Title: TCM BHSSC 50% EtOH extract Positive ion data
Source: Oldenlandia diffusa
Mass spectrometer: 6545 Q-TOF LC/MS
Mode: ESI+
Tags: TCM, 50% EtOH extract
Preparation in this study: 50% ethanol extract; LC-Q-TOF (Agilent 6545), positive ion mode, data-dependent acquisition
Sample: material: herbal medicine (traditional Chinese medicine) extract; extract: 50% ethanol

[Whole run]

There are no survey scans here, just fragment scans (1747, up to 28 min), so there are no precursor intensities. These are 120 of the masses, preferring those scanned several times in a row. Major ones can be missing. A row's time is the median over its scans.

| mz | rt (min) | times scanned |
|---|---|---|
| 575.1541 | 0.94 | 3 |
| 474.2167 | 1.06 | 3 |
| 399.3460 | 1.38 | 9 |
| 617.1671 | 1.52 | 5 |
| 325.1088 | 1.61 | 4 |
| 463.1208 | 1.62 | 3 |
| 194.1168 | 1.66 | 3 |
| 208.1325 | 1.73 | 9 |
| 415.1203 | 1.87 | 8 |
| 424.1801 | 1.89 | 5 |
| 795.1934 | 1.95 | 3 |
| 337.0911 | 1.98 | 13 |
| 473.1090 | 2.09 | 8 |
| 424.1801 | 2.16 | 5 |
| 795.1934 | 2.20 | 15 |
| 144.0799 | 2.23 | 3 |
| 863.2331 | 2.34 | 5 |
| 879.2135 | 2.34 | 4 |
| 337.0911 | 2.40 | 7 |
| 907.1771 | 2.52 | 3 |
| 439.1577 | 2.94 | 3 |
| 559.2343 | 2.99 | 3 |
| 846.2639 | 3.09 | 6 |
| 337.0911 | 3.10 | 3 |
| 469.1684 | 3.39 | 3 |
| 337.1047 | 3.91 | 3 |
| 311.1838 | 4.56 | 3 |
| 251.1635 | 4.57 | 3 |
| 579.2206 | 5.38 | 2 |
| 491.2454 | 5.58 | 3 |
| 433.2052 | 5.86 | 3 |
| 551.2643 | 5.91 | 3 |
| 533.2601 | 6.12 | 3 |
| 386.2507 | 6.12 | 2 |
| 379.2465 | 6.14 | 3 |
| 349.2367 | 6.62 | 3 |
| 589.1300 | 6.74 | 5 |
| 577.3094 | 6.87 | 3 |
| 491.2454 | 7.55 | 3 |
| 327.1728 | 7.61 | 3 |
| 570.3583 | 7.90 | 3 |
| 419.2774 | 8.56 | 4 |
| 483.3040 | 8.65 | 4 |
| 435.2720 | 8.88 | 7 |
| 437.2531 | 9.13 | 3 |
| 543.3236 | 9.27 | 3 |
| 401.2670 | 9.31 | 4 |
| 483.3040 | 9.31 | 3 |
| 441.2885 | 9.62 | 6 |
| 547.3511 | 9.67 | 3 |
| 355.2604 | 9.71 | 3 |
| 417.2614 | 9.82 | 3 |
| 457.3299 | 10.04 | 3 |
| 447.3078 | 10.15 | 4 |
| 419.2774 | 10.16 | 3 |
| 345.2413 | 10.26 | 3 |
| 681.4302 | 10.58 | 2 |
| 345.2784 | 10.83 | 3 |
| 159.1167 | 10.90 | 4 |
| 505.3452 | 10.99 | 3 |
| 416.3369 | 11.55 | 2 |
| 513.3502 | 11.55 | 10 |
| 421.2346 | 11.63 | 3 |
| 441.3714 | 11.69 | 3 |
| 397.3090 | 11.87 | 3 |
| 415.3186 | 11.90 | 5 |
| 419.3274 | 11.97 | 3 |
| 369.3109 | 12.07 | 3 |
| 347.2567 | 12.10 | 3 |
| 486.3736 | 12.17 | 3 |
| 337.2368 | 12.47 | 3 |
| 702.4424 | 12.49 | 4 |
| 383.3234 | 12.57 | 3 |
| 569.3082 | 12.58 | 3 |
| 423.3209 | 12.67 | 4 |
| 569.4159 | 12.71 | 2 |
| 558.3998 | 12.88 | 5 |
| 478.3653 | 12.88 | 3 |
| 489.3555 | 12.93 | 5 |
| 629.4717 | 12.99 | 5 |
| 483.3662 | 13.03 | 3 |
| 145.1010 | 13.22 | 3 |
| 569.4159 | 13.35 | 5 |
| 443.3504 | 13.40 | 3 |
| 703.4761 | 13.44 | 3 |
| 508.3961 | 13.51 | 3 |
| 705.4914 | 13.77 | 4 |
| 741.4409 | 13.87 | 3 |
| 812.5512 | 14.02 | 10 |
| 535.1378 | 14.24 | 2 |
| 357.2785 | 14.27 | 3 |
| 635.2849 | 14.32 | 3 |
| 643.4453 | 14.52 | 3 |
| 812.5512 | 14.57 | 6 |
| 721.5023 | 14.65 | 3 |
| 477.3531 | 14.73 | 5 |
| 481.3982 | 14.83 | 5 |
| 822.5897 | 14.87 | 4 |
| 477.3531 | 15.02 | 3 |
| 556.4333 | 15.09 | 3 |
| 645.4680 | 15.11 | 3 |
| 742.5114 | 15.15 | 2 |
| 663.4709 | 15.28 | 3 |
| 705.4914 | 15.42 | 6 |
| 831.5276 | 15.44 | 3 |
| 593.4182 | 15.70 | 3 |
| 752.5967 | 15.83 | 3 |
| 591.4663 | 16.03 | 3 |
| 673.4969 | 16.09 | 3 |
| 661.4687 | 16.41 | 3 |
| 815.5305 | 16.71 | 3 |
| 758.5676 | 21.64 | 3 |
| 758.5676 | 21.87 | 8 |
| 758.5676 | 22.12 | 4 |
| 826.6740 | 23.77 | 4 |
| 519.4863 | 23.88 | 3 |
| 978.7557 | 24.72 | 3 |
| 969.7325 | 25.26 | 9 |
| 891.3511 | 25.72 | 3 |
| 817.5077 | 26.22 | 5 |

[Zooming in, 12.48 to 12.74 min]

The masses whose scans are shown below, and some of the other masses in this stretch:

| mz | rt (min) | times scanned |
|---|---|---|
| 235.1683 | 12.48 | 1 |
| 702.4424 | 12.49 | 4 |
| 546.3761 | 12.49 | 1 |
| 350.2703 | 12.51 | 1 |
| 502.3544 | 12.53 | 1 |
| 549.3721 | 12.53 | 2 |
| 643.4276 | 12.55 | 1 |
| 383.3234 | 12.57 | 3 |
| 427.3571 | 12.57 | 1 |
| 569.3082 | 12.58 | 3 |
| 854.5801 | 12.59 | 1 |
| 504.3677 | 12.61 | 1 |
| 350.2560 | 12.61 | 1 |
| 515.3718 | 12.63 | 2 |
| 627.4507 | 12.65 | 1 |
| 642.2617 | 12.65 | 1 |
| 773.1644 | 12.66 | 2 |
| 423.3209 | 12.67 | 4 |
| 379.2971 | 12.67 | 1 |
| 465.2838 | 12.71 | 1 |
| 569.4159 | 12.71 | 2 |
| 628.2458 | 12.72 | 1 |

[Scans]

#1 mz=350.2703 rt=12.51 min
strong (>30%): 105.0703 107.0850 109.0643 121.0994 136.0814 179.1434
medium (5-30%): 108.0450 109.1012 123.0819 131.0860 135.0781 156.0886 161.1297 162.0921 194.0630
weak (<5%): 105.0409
Tentative composition C21H36NO3+. Estimated probability 0.73.
Assigned peaks:
- 179.1434 C12H19O+
- 162.0921 C10H12NO+
- 131.0860 C10H11+
- 109.1012 C8H13+
- 109.0643 C7H9O+
- 108.0450 C6H6NO+
- 107.0850 C8H11+
- 105.0703 C8H9+

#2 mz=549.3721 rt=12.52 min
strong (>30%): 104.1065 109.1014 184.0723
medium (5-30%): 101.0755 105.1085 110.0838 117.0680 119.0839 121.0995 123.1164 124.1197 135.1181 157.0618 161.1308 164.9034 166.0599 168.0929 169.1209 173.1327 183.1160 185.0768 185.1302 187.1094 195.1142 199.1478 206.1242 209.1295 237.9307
Fragments with one fitting formula: 173.1327 C13H17+, 123.1164 C9H15+, 109.1014 C8H13+, 104.1065 C5H14NO+. No confident formula. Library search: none.

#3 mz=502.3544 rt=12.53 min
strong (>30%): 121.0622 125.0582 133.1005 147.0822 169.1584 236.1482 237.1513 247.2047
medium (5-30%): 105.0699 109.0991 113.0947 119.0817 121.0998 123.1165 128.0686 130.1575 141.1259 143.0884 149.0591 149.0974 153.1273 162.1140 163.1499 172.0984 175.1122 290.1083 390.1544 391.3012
Fragments with one fitting formula: 130.1575 C8H20N+, 123.1165 C9H15+, 105.0699 C8H9+. No confident formula. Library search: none.

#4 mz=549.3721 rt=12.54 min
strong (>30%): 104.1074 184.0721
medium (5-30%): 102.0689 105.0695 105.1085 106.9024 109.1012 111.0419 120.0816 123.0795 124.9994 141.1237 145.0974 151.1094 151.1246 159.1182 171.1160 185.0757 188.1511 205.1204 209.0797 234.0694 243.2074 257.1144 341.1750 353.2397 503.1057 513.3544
Fragments with one fitting formula: 109.1012 C8H13+, 105.0695 C8H9+, 104.1074 C5H14NO+. No confident formula. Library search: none.

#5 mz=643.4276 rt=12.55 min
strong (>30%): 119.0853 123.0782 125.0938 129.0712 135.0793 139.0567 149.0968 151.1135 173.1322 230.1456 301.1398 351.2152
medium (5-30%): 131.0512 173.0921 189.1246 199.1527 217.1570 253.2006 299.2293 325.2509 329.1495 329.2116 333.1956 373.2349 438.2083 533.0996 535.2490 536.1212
Fragments with one fitting formula: 173.1322 C13H17+, 119.0853 C9H11+. No confident formula. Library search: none.

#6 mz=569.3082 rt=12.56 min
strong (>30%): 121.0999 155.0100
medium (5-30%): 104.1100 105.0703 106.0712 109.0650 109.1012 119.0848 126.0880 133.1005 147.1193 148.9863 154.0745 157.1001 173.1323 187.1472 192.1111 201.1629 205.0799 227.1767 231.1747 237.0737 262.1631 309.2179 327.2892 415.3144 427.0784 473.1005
Fragments with one fitting formula: 173.1323 C13H17+, 109.1012 C8H13+, 105.0703 C8H9+. No confident formula. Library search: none.

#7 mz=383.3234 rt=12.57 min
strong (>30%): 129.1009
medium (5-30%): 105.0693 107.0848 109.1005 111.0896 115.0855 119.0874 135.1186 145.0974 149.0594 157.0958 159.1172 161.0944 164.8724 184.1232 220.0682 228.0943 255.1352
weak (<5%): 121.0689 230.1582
Fragments with one fitting formula: 159.1172 C12H15+, 115.0855 C5H11N2O+, 105.0693 C8H9+. No confident formula. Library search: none.

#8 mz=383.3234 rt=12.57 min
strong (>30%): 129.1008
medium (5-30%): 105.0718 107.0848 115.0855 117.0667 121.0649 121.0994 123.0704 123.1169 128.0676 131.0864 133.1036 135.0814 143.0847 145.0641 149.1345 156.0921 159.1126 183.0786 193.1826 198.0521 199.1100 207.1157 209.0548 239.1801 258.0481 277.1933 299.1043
Fragments with one fitting formula: 123.1169 C9H15+, 115.0855 C5H11N2O+. Formula candidates: C22H43N2O3+ 0.10. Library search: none.

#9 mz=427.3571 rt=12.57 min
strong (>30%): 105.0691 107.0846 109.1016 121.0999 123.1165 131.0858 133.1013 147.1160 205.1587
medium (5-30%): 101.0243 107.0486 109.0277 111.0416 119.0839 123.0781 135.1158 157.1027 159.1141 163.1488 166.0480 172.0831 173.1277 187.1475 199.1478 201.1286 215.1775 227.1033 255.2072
Tentative composition C29H47O2+. Estimated probability 0.86.
Assigned peaks:
- 215.1775 C16H23+
- 205.1587 C14H21O+
- 199.1478 C15H19+
- 187.1475 C14H19+
- 163.1488 C12H19+
- 147.1160 C11H15+
- 135.1158 C10H15+
- 131.0858 C10H11+
- 123.1165 C9H15+
- 119.0839 C9H11+
- 109.1016 C8H13+
- 109.0277 C6H5O2+
- 107.0846 C8H11+
- 107.0486 C7H7O+
- 105.0691 C8H9+

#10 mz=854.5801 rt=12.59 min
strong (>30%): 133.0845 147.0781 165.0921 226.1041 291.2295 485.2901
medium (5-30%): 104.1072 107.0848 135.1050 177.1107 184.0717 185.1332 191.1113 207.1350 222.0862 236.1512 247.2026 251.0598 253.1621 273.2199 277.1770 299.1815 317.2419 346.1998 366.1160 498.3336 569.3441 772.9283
Fragments with one fitting formula: 104.1072 C5H14NO+. No confident formula. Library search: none.

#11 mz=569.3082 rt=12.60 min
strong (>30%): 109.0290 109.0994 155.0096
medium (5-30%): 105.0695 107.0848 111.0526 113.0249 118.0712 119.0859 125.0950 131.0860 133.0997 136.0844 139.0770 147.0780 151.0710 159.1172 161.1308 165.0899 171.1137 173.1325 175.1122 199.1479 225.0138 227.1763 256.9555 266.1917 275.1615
Fragments with one fitting formula: 173.1325 C13H17+, 159.1172 C12H15+, 131.0860 C10H11+, 119.0859 C9H11+, 109.0290 C6H5O2+, 105.0695 C8H9+. No confident formula. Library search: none.

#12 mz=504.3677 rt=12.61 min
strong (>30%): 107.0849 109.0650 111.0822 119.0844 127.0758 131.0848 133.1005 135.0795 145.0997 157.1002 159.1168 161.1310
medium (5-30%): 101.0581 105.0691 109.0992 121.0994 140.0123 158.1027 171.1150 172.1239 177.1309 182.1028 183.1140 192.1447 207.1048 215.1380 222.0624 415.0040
Tentative composition C30H50NO5+. Estimated probability 0.86.
Assigned peaks:
- 182.1028 C6H16NO5+
- 171.1150 C13H15+
- 161.1310 C12H17+
- 159.1168 C12H15+
- 157.1002 C12H13+
- 145.0997 C11H13+
- 135.0795 C9H11O+
- 131.0848 C10H11+
- 127.0758 C7H11O2+
- 119.0844 C9H11+
- 109.0650 C7H9O+
- 107.0849 C8H11+
- 105.0691 C8H9+
- 101.0581 C5H9O2+

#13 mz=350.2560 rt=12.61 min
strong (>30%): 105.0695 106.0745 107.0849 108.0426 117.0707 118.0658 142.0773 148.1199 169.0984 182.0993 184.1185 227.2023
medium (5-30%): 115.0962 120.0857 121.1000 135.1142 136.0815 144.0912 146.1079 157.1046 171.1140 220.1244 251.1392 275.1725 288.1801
Fragments with one fitting formula: 118.0658 C8H8N+, 115.0962 C4H11N4+, 107.0849 C8H11+, 105.0695 C8H9+. No confident formula. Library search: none.

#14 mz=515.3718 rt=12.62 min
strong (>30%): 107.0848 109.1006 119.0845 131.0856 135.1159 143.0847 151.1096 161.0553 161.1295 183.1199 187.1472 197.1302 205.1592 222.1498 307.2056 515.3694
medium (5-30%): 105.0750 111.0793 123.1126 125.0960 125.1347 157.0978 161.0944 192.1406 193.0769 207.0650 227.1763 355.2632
Tentative composition C32H51O5+. Estimated probability 0.57.
Assigned peaks:
- 515.3694 precursor
- 355.2632 C24H35O2+
- 207.0650 C11H11O4+
- 205.1592 C14H21O+
- 197.1302 C15H17+
- 187.1472 C14H19+
- 161.0944 C11H13O+
- 143.0847 C11H11+
- 135.1159 C10H15+
- 131.0856 C10H11+
- 125.0960 C8H13O+
- 119.0845 C9H11+
- 111.0793 C7H11O+
- 109.1006 C8H13+
- 107.0848 C8H11+

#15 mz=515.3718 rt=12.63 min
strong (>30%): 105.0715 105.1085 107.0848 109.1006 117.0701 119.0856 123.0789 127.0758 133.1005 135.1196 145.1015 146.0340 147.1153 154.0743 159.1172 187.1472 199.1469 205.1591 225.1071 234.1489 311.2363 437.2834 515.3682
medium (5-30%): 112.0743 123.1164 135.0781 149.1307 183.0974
Composition C32H51O5+; not identified further. Estimated probability 0.92.
Assigned peaks:
- 515.3682 precursor
- 311.2363 C22H31O+
- 205.1591 C14H21O+
- 199.1469 C15H19+
- 187.1472 C14H19+
- 159.1172 C12H15+
- 149.1307 C11H17+
- 147.1153 C11H15+
- 145.1015 C11H13+
- 127.0758 C7H11O2+
- 123.1164 C9H15+
- 123.0789 C8H11O+
- 119.0856 C9H11+
- 117.0701 C9H9+
- 109.1006 C8H13+
- 107.0848 C8H11+

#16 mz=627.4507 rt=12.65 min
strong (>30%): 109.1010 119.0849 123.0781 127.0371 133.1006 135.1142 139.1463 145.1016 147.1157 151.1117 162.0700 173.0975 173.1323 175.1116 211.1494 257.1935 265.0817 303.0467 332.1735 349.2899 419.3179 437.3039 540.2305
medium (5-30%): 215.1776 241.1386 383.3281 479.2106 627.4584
Fragments with one fitting formula: 173.1323 C13H17+, 145.1016 C11H13+, 139.1463 C10H19+, 119.0849 C9H11+, 109.1010 C8H13+. No confident formula. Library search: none.

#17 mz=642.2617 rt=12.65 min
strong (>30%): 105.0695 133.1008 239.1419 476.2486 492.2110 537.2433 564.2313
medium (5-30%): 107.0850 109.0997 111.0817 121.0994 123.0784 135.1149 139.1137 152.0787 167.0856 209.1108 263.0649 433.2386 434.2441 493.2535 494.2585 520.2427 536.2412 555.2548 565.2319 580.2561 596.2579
Losses from the precursor: CH2O2 to 596.2579. Fragments with one fitting formula: 107.0850 C8H11+, 105.0695 C8H9+. No confident formula. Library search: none.

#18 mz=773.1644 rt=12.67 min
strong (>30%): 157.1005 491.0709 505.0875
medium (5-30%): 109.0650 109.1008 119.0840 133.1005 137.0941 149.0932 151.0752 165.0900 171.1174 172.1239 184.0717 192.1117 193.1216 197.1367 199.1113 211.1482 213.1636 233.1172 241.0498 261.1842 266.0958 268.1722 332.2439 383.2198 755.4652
Fragments with one fitting formula: 157.1005 C12H13+, 109.1008 C8H13+. No confident formula. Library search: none.

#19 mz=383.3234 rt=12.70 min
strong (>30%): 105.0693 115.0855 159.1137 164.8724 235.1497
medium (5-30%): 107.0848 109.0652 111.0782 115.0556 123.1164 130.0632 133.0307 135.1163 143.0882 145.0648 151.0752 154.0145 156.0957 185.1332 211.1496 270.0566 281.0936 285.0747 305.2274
Fragments with one fitting formula: 135.1163 C10H15+, 123.1164 C9H15+, 115.0855 C5H11N2O+, 109.0652 C7H9O+, 105.0693 C8H9+. No confident formula. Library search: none.

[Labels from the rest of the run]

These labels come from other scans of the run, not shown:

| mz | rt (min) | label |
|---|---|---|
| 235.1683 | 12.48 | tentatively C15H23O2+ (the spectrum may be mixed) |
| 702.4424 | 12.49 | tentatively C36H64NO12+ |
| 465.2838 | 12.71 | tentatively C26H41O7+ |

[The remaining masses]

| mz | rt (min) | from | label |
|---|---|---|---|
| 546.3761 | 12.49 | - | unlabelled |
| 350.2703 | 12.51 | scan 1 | tentatively C21H36NO3+ |
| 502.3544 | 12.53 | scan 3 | unlabelled |
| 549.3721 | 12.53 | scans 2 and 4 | unlabelled |
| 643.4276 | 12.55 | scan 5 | unlabelled |
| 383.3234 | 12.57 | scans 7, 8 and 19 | unlabelled |
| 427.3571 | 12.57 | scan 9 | tentatively C29H47O2+ |
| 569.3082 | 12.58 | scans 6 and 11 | unlabelled |
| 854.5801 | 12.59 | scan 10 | unlabelled |
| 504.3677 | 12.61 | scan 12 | tentatively C30H50NO5+ |
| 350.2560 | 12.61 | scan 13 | unlabelled |
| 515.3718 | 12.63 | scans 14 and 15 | tentatively C32H51O5+ |
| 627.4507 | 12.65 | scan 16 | unlabelled |
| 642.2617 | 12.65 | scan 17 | unlabelled |
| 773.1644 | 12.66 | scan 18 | unlabelled |
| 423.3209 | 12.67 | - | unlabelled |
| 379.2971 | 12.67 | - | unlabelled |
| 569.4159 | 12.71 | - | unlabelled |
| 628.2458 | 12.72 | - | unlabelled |